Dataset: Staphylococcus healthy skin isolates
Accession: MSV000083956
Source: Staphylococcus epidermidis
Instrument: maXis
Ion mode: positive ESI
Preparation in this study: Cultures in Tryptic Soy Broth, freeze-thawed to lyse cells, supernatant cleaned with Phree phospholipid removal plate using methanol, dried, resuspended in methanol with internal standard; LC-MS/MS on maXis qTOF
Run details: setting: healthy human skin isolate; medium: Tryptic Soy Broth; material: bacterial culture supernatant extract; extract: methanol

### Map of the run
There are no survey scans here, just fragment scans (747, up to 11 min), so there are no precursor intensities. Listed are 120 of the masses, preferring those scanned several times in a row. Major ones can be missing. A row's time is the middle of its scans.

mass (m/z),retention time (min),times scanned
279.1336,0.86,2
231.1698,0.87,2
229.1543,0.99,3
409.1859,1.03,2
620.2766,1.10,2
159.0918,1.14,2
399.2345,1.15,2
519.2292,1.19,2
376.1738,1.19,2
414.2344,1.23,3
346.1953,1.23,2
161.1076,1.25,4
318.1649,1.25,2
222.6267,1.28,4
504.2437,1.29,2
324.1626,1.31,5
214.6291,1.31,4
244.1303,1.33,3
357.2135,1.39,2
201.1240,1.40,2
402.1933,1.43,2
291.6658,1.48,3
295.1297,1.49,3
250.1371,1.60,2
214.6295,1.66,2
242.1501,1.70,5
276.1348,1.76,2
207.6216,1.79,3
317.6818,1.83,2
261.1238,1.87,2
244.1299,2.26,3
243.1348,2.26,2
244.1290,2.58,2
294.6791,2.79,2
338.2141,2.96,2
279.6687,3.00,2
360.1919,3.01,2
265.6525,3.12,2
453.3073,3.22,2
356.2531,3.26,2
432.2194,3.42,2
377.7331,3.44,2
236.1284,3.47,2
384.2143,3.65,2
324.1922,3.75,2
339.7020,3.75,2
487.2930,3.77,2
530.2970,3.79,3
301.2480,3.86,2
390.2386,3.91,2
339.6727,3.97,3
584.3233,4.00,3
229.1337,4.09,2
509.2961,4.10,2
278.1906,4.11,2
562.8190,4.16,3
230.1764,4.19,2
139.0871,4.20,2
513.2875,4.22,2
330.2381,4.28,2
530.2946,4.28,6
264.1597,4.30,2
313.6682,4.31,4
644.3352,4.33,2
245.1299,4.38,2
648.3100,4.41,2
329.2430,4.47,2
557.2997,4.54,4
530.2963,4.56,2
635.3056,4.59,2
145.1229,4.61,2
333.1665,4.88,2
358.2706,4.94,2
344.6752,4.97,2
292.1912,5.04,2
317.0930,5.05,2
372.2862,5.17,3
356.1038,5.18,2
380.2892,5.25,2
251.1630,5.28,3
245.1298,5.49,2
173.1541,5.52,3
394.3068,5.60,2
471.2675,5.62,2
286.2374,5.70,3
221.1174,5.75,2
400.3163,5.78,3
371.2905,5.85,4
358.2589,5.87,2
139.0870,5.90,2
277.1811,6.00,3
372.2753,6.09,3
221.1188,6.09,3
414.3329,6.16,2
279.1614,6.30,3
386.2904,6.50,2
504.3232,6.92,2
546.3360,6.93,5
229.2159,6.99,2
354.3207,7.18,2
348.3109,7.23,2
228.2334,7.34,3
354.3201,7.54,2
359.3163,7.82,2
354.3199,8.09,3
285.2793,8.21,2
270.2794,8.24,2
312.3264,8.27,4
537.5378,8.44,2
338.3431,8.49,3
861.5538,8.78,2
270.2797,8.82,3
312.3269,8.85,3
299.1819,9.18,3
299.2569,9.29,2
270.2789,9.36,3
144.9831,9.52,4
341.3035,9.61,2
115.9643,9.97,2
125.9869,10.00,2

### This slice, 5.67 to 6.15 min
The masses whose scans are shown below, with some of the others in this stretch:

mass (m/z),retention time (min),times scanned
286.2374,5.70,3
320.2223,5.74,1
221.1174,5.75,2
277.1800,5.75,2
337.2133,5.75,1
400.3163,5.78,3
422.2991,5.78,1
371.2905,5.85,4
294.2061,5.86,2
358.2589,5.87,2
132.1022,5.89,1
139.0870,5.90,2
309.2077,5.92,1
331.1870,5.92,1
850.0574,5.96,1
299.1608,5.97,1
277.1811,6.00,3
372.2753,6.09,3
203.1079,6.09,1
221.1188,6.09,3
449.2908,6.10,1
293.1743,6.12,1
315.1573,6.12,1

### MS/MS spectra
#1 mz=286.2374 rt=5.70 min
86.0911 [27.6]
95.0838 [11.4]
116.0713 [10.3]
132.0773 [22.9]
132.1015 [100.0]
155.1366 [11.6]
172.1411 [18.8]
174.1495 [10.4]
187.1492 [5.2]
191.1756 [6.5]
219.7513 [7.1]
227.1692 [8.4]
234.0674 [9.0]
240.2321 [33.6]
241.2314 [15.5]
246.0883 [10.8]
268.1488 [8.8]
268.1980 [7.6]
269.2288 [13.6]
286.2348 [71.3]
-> Best ion formula, uncertain: C16H32NO3+. Confidence 0.65.
Peak formulas, by exact mass: 95.0838 C7H11+ | 116.0713 C5H10NO2+ | 132.1015 C6H14NO2+ | 174.1495 C9H20NO2+ | 187.1492 C14H19+ | 240.2321 C15H30NO+ (CH2O2 lost) | 286.2348 C16H32NO3+ precursor

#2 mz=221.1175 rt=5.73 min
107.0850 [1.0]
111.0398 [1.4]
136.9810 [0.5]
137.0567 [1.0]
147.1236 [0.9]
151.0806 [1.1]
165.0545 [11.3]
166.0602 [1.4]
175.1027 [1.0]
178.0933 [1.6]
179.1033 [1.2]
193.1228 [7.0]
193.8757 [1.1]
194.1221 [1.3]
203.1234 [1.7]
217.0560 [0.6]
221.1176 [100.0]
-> Likely formula C13H16O3 ([M+H]+, ion C13H17O3+). Confidence 0.71.
Peak formulas, by exact mass: 107.0850 C8H11+ | 165.0545 C9H9O3+ (C4H8 lost) | 193.1228 C12H17O2+ (CO lost) | 221.1176 C13H17O3+ precursor

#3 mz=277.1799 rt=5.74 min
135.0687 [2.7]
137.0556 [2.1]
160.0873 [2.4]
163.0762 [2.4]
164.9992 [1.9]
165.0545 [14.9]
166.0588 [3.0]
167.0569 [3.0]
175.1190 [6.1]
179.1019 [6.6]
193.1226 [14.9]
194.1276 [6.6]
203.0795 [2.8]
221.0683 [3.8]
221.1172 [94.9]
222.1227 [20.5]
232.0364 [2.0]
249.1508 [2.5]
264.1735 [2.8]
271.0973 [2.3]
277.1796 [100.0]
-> Best ion formula, uncertain: C17H25O3+. Confidence 0.61.
Peak formulas, by exact mass: 165.0545 C9H9O3+ | 193.1226 C12H17O2+ (C5H8O lost) | 221.1172 C13H17O3+ (C4H8 lost) | 277.1796 C17H25O3+ precursor

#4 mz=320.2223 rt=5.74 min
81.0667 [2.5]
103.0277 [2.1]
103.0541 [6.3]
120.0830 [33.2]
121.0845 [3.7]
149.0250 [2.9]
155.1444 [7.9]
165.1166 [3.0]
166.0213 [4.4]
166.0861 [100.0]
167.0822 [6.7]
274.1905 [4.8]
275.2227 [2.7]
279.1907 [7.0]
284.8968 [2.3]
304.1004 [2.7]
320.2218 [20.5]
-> [M+H]+ of C19H29NO3; probably Phe-C10:0, CCCCCCCCCC(=O)NC(Cc1ccccc1)C(=O)O or a near isomer. A better scan would help confirm this. Confidence 0.71.
Chance of each structure for C19H29NO3 [M+H]+: Phe-C10:0, CCCCCCCCCC(=O)NC(Cc1ccccc1)C(=O)O (0.42) | 2-(3,7-dimethyloctanoylamino)-3-phenylpropanoic acid, CC(C)CCCC(C)CC(=O)NC(Cc1ccccc1)C(=O)O (0.12) | none of these (0.46)
Peak formulas, by exact mass: 103.0541 C8H7+ | 155.1444 C10H19O+ | 166.0861 C9H12NO2+ | 320.2218 C19H30NO3+ precursor

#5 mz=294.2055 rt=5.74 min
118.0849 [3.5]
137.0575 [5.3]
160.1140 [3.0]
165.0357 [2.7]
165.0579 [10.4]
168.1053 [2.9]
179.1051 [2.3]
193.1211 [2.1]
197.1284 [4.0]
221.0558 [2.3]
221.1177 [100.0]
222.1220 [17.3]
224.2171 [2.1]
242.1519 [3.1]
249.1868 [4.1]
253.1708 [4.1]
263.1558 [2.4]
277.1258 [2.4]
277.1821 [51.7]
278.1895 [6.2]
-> Likely formula C17H24O3 ([M+NH4]+, ion C17H28NO3+). Confidence 0.87.
Peak formulas, by exact mass: 221.1177 C13H17O3+ (C4H11N lost) | 249.1868 C16H25O2+ (CH3NO lost) | 277.1821 C17H25O3+ (NH3 lost)

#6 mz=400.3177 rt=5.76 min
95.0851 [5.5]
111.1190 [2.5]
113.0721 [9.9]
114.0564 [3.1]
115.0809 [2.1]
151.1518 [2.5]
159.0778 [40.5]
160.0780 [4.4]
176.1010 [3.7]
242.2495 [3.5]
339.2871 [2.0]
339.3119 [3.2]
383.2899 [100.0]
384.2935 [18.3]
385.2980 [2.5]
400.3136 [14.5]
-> Likely formula C21H41N3O4 ([M+H]+, ion C21H42N3O4+). Confidence 0.98. Likely class: Carboxylic acids and derivatives.
Chance of each structure for C21H41N3O4 [M+H]+: Citrulline-C15:0, CCCCCCCCCCCCCCC(=O)NC(CCCNC(N)=O)C(=O)O (in silico) (0.09) | none of these (0.91)
Peak formulas, by exact mass: 95.0851 C7H11+ | 113.0721 C5H9N2O+ | 159.0778 C6H11N2O3+ | 383.2899 C21H39N2O4+ (NH3 lost) | 400.3136 C21H42N3O4+ precursor

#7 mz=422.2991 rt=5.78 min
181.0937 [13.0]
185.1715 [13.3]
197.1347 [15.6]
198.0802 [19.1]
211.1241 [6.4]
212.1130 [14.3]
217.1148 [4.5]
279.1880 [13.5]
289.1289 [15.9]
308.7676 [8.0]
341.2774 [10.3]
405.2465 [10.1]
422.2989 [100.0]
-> Appears at about the same time as scan 6, and together they fit one molecule, C21H41N3O4, as [M+H]+ there and [M+Na]+ here. That would make the ion C21H41N3NaO4+.

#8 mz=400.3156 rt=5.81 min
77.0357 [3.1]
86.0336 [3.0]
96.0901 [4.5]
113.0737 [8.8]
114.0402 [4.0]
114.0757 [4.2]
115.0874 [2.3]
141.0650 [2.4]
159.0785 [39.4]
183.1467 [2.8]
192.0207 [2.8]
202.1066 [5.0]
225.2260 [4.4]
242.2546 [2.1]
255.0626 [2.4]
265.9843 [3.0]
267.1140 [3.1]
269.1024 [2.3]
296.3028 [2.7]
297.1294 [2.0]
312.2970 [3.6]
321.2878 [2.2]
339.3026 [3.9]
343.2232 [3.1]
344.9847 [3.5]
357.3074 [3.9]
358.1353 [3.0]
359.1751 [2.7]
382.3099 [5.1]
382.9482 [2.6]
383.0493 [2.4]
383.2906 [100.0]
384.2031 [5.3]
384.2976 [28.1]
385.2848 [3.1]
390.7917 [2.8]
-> Likely formula C21H41N3O4 ([M+H]+, ion C21H42N3O4+). Confidence 0.94. Likely class: Carboxylic acids and derivatives.
Chance of each structure for C21H41N3O4 [M+H]+: Citrulline-C15:0, CCCCCCCCCCCCCCC(=O)NC(CCCNC(N)=O)C(=O)O (in silico) (0.09) | none of these (0.91)
Peak formulas, by exact mass: 202.1066 C9H16NO4+ | 382.3099 C21H40N3O3+ (H2O lost) | 383.2906 C21H39N2O4+ (NH3 lost)

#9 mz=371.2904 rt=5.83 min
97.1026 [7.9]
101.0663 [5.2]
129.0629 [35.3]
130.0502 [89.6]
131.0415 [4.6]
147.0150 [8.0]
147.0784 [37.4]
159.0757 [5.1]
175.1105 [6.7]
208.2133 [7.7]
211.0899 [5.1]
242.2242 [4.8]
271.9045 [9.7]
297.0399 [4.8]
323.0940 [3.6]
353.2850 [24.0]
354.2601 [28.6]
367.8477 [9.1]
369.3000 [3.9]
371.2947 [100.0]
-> Composition C20H39N2O4+; not identified further. Confidence 0.99.
Peak formulas, by exact mass: 97.1026 C7H13+ | 130.0502 C5H8NO3+ | 147.0784 C10H11O+ | 159.0757 C6H11N2O3+ | 175.1105 C12H15O+ | 354.2601 C20H36NO4+ (NH3 lost)

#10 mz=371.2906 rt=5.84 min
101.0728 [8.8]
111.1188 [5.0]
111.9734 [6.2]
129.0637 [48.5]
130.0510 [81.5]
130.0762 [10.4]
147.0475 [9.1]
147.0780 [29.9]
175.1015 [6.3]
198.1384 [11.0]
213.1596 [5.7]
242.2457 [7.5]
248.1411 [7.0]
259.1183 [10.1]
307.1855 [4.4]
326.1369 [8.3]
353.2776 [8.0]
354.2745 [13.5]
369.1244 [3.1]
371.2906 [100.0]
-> Composition C20H39N2O4+; not identified further. Confidence 0.94.
Peak formulas, by exact mass: 130.0510 C5H8NO3+ | 147.0780 C5H11N2O3+ | 213.1596 C11H21N2O2+ | 242.2457 C15H32NO+ | 353.2776 C20H37N2O3+ (H2O lost) | 371.2906 C20H39N2O4+ precursor

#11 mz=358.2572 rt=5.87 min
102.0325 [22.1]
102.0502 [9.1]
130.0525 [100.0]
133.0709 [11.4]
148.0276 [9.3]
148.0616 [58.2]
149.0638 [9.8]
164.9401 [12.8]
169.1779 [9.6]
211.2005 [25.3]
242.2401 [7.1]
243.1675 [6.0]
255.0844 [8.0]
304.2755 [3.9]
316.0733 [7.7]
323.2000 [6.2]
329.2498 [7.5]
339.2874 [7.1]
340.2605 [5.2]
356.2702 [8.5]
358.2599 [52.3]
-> Composition C19H36NO5+; not identified further. Some main peaks are unassigned, so the spectrum may be mixed.

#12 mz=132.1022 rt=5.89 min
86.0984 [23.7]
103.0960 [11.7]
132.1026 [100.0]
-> Composition C6H14NO2+; not identified further. A better scan would help confirm this.

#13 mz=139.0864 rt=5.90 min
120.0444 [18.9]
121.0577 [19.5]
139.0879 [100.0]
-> Best ion formula, uncertain: C7H11N2O+. A better scan would help confirm this.

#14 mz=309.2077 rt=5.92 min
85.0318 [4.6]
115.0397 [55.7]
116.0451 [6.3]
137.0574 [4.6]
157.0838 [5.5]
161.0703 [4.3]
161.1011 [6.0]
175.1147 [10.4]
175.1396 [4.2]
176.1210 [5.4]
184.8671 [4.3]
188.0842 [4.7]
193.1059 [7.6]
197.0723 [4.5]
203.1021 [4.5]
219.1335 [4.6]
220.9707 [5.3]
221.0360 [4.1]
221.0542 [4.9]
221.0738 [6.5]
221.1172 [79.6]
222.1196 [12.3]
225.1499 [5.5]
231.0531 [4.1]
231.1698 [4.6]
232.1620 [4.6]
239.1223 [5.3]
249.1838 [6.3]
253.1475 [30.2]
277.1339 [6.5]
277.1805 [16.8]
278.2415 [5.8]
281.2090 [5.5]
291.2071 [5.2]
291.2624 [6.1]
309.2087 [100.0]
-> Best ion formula, uncertain: C18H29O4+. A better scan would help confirm this. Confidence 0.76.
Peak formulas, by exact mass: 115.0397 C5H7O3+ | 157.0838 C8H13O3+ | 221.1172 C13H17O3+ (C5H12O lost) | 225.1499 C13H21O3+ (C5H8O lost) | 249.1838 C16H25O2+ (C2H4O2 lost) | 277.1805 C17H25O3+ (CH4O lost) | 281.2090 C17H29O3+ (CO lost) | 309.2087 C18H29O4+ precursor

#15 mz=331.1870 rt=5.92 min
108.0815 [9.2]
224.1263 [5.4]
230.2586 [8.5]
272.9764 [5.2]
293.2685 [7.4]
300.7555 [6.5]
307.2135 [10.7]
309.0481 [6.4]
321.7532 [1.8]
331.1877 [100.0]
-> Composition C18H28NaO4+; not identified further. Another ion of the same compound would help confirm this.

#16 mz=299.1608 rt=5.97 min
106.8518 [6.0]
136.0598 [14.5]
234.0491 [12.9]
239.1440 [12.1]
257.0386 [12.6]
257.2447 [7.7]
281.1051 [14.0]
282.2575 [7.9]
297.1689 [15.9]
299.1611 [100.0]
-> Composition C17H24NaO3+; not identified further. Another ion of the same compound would help confirm this.

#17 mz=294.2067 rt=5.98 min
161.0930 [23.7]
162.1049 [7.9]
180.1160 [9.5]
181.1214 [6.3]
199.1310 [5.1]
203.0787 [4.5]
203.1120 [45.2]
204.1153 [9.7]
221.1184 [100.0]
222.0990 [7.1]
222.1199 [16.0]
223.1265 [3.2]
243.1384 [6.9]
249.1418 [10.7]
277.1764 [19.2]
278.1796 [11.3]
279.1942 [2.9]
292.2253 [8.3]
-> Composition C17H28NO3+; not identified further. Confidence 0.93.
Peak formulas, by exact mass: 181.1214 C11H17O2+ | 199.1310 C11H19O3+ (C6H9N lost) | 221.1184 C13H17O3+ (C4H11N lost) | 277.1764 C17H25O3+ (NH3 lost)

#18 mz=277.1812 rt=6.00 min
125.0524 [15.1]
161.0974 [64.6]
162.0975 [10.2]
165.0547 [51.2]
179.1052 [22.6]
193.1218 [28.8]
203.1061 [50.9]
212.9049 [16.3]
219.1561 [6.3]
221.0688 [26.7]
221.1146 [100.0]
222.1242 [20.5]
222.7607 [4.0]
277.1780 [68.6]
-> Composition C17H25O3+; not identified further. Confidence 0.98.
Peak formulas, by exact mass: 161.0974 C11H13O+ | 165.0547 C9H9O3+ | 179.1052 C11H15O2+ (C6H10O lost) | 193.1218 C12H17O2+ (C5H8O lost) | 203.1061 C13H15O2+ (C4H10O lost) | 221.1146 C13H17O3+ (C4H8 lost) | 277.1780 C17H25O3+ precursor

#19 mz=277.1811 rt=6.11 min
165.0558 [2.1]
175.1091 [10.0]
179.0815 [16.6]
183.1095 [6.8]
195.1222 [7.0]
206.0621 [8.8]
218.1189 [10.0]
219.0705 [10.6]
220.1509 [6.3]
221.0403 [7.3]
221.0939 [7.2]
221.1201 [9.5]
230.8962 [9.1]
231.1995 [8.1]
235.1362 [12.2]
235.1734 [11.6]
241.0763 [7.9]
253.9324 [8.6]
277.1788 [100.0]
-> Best ion formula, uncertain: C17H25O3+. A better scan would help confirm this.

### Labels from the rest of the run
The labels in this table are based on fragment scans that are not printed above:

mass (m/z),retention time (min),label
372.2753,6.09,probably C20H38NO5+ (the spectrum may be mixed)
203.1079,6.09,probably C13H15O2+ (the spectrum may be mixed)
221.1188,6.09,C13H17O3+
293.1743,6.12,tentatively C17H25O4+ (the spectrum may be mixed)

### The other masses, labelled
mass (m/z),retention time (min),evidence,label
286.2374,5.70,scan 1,tentatively C16H32NO3+
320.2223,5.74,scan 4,"likely Phe-C10:0 or an isomer, C19H29NO3 [M+H]+"
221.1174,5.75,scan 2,probably C13H16O3 [M+H]+
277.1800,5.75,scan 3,tentatively C17H25O3+
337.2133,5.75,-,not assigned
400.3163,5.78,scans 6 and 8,probably C21H41N3O4 [M+H]+
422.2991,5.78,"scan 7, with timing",probably [M+Na]+ of the molecule that gives 400.3163 (C21H41N3O4)
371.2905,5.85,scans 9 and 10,C20H39N2O4+
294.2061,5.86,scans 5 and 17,probably C17H24O3 [M+NH4]+
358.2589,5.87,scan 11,probably C19H36NO5+ (the spectrum may be mixed)
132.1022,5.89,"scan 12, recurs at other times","probably C6H14NO2+ (perhaps background, or a peak's tail)"
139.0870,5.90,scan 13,tentatively C7H11N2O+
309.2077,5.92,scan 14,tentatively C18H29O4+
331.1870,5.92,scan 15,probably C18H28NaO4+
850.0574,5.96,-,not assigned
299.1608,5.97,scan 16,probably C17H24NaO3+
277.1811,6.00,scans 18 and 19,C17H25O3+
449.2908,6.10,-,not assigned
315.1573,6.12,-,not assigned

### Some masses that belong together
- At 5.78 min, 2 masses probably come from one molecule, C21H41N3O4: 400.3163 [M+H]+ and 422.2991 [M+Na]+.